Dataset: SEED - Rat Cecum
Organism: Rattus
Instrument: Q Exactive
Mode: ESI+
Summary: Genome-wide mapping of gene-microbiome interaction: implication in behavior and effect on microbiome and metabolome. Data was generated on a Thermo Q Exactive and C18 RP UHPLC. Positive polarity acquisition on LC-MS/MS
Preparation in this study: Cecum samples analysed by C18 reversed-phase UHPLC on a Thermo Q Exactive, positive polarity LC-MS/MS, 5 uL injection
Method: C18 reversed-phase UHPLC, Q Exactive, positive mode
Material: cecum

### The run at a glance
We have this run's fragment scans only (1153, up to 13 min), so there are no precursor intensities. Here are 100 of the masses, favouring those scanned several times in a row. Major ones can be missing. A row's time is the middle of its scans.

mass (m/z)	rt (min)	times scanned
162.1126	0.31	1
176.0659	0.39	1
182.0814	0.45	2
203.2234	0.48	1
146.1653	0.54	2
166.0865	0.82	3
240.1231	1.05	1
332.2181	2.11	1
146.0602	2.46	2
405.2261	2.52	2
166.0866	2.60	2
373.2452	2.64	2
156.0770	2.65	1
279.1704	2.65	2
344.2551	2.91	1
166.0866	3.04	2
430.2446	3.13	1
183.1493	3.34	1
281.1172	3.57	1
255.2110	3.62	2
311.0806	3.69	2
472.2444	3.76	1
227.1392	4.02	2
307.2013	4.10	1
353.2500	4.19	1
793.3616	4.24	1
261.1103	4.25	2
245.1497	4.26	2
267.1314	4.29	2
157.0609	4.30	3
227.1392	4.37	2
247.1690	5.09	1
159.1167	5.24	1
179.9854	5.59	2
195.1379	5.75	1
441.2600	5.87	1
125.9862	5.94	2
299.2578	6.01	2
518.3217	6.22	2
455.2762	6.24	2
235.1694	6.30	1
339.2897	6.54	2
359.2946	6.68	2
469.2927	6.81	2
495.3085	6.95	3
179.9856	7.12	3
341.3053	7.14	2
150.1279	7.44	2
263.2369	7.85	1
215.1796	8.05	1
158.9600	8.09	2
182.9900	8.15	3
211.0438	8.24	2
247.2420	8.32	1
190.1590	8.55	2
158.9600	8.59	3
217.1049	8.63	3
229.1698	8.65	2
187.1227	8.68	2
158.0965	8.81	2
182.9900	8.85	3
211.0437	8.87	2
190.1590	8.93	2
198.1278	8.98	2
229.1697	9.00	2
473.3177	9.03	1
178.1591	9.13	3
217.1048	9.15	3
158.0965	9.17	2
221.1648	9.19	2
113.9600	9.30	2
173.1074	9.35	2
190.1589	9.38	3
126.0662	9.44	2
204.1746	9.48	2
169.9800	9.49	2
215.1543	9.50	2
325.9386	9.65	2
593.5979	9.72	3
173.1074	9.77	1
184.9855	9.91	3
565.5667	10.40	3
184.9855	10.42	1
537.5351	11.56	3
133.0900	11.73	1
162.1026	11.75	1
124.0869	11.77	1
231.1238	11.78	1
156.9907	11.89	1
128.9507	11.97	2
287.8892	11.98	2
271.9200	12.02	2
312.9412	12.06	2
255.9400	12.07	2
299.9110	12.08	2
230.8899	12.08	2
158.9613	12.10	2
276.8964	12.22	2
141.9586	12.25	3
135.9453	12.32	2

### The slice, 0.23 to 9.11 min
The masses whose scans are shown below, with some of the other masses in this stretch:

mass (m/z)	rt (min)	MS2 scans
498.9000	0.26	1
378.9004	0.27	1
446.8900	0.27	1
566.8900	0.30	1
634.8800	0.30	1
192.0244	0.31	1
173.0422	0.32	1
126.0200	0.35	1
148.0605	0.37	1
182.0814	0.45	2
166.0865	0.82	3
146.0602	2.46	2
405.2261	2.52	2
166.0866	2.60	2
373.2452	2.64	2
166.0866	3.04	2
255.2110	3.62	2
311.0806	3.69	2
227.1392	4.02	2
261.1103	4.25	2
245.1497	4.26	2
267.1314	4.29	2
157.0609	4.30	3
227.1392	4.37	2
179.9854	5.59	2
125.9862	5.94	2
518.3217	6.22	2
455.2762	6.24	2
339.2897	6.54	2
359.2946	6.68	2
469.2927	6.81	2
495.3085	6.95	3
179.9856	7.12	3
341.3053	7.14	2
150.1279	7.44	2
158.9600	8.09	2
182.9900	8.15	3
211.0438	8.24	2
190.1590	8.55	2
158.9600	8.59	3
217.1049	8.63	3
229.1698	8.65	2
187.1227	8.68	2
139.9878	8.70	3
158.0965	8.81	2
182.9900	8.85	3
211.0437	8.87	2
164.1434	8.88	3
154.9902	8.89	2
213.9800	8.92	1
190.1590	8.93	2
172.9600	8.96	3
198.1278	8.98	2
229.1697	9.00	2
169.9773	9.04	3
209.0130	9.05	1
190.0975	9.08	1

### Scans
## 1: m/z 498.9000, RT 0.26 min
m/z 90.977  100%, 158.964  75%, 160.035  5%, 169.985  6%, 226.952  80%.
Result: Reads as salt cluster ion.

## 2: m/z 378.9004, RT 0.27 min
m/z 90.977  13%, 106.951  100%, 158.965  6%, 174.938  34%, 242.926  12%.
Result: Reads as inorganic or metal-containing ion.

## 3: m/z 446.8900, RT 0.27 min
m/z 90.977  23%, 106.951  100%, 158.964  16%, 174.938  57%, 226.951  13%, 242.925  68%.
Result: Reads as inorganic or metal-containing ion.

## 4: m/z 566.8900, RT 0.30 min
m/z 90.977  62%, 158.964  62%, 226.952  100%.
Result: Reads as salt cluster ion.

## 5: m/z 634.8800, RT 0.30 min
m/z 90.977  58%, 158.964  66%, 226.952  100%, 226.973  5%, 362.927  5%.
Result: Reads as salt cluster ion.

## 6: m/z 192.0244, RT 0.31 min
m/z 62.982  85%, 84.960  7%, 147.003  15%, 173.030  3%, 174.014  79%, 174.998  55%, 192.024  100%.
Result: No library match. No formula scored well. Neutral losses: NH3 to 174.998, H2O to 174.014, CH3NO to 147.003, C5H7NO3 to 62.982.

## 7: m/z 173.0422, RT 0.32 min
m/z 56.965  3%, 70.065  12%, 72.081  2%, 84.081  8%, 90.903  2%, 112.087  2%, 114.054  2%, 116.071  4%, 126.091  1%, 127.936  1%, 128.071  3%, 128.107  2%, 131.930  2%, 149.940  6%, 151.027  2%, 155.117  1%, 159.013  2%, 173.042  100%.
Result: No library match. No formula scored well.

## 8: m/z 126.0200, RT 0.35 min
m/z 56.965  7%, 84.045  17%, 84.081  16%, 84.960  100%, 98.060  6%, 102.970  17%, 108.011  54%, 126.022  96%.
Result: Likely formula C2H7NO3S ([M+H]+, ion C2H8NO3S+).

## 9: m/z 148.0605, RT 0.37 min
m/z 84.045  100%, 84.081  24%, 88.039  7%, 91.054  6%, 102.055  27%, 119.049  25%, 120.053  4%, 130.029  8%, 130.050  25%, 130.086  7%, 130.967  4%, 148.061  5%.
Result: [M+H]+ of C5H9NO4: glutamic acid, NC(CCC(=O)O)C(=O)O.
Structure candidates for C5H9NO4 [M+H]+, most likely first: glutamic acid, NC(CCC(=O)O)C(=O)O: 0.92; not listed: 0.08
Peak assignments: 148.061 C5H10NO4+ (precursor); 130.050 C5H8NO3+; 102.055 C4H8NO2+; 88.039 C3H6NO2+; 84.045 C4H6NO+

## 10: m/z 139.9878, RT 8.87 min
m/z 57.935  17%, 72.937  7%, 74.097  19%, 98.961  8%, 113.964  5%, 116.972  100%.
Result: Probably not a sample metabolite as such: nickel adduct ion, NiC4H6N2+.

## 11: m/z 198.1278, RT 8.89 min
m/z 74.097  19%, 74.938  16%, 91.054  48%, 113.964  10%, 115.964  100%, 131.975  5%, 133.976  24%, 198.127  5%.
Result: Ion formula C14H16N+; adduct and structure open. Much of the strong signal is not assigned to this ion.

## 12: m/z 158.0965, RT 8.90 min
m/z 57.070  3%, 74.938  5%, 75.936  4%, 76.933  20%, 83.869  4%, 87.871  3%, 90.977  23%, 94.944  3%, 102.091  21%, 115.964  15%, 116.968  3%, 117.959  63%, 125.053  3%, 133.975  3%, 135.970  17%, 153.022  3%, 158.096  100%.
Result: Reads as inorganic or metal-containing ion.

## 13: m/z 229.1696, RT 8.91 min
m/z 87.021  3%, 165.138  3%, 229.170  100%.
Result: Likely formula C15H20N2 ([M+H]+, ion C15H21N2+). This scan alone may not settle the call.
Structure candidates for C15H20N2 [M+H]+, most likely first: 2-propan-2-yl-8-propylquinolin-4-amine, CCCc1cccc2c(N)cc(C(C)C)nc12: 0.15; N,5,8-trimethyl-2-propylquinolin-4-amine, CCCc1cc(NC)c2c(C)ccc(C)c2n1: 0.04; N,5,7-trimethyl-2-propylquinolin-4-amine, CCCc1cc(NC)c2c(C)cc(C)cc2n1: 0.03; not listed: 0.78
Peak assignments: 229.170 C15H21N2+ (precursor); 165.138 C10H17N2+

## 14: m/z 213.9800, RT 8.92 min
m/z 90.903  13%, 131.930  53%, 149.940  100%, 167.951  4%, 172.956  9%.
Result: Reads as inorganic or metal-containing ion.

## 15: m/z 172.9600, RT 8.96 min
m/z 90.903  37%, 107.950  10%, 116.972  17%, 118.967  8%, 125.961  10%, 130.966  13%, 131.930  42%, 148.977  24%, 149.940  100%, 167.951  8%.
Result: Reads as inorganic or metal-containing ion.

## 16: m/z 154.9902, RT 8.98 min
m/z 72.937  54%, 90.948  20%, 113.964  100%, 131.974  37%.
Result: Reads as inorganic or metal-containing ion.

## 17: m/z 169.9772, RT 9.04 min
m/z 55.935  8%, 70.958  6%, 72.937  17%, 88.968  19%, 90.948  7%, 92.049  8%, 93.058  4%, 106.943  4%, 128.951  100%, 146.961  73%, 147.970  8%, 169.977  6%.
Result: Reads as inorganic or metal-containing ion.

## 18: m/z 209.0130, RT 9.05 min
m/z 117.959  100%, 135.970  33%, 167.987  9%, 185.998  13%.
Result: Reads as inorganic or metal-containing ion.

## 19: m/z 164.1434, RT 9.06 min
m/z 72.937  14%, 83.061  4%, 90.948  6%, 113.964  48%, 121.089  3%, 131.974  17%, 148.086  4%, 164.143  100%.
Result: Reads as inorganic or metal-containing ion.

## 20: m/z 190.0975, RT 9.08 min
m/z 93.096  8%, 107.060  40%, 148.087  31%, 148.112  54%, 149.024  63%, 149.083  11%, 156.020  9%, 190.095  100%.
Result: Ion formula C10H12N3O+; adduct and structure open. This scan alone may not settle the call.

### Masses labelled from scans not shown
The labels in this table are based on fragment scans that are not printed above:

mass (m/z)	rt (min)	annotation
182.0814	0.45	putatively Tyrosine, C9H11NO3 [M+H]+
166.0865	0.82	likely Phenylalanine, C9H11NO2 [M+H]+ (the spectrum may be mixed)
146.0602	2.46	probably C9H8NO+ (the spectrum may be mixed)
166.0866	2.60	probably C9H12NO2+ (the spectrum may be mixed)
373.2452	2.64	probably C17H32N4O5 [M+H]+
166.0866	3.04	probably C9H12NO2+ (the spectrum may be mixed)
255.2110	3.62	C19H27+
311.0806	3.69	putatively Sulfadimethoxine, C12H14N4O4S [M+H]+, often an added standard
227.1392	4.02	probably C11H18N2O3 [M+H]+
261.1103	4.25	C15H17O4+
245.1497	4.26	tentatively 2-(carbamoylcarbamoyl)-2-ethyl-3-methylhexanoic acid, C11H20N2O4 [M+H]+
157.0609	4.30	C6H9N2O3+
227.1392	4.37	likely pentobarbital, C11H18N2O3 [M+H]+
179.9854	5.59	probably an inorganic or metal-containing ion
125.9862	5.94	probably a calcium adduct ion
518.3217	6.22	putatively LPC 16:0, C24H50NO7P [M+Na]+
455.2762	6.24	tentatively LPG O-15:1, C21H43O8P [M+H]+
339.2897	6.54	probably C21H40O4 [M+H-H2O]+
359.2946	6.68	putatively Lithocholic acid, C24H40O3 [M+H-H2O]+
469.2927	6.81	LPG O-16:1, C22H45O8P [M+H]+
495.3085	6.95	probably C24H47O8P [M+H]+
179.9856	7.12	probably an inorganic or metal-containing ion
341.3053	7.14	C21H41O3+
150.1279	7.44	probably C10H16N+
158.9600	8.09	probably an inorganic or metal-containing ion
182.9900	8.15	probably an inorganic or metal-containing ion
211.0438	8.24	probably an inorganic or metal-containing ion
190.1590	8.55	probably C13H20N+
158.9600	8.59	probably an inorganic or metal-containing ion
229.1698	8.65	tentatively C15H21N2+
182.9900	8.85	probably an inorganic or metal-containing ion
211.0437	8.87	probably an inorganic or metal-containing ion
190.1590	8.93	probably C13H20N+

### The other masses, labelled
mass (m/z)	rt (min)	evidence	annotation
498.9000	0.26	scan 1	probably a salt cluster ion
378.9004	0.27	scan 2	probably an inorganic or metal-containing ion
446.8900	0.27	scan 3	probably an inorganic or metal-containing ion
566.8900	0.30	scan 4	probably a salt cluster ion
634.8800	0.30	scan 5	probably a salt cluster ion
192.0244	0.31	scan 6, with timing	probably [M+2Na-H]+ of the molecule that gives 148.0605 (glutamic acid)
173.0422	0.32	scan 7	no label
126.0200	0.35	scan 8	probably C2H7NO3S [M+H]+
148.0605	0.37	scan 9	glutamic acid, C5H9NO4 [M+H]+
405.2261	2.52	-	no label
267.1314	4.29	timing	probably [M+Na]+ of the molecule that gives 245.1497 (C11H20N2O4)
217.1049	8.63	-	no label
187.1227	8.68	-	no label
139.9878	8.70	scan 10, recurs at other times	probably a nickel adduct ion (perhaps background, or a peak's tail)
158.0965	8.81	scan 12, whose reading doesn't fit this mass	no label
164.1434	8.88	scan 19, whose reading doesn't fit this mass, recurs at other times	no label (perhaps background, or a peak's tail)
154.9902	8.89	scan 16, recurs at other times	probably an inorganic or metal-containing ion (perhaps background, or a peak's tail)
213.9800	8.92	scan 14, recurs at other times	probably an inorganic or metal-containing ion (perhaps background, or a peak's tail)
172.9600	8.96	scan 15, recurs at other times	probably an inorganic or metal-containing ion (perhaps background, or a peak's tail)
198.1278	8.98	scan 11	probably C14H16N+ (the spectrum may be mixed)
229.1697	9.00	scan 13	probably C15H20N2 [M+H]+
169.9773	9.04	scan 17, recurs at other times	probably an inorganic or metal-containing ion (perhaps background, or a peak's tail)
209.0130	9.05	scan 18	probably an inorganic or metal-containing ion
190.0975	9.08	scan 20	probably C10H12N3O+

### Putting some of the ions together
- At 0.37 min, 2 masses probably come from one molecule, glutamic acid (C5H9NO4): 148.0605 [M+H]+ and 192.0244 [M+2Na-H]+.
- At 4.26 min, 2 masses probably come from one molecule, tentatively 2-(carbamoylcarbamoyl)-2-ethyl-3-methylhexanoic acid (C11H20N2O4): 245.1497 [M+H]+ and 267.1314 [M+Na]+.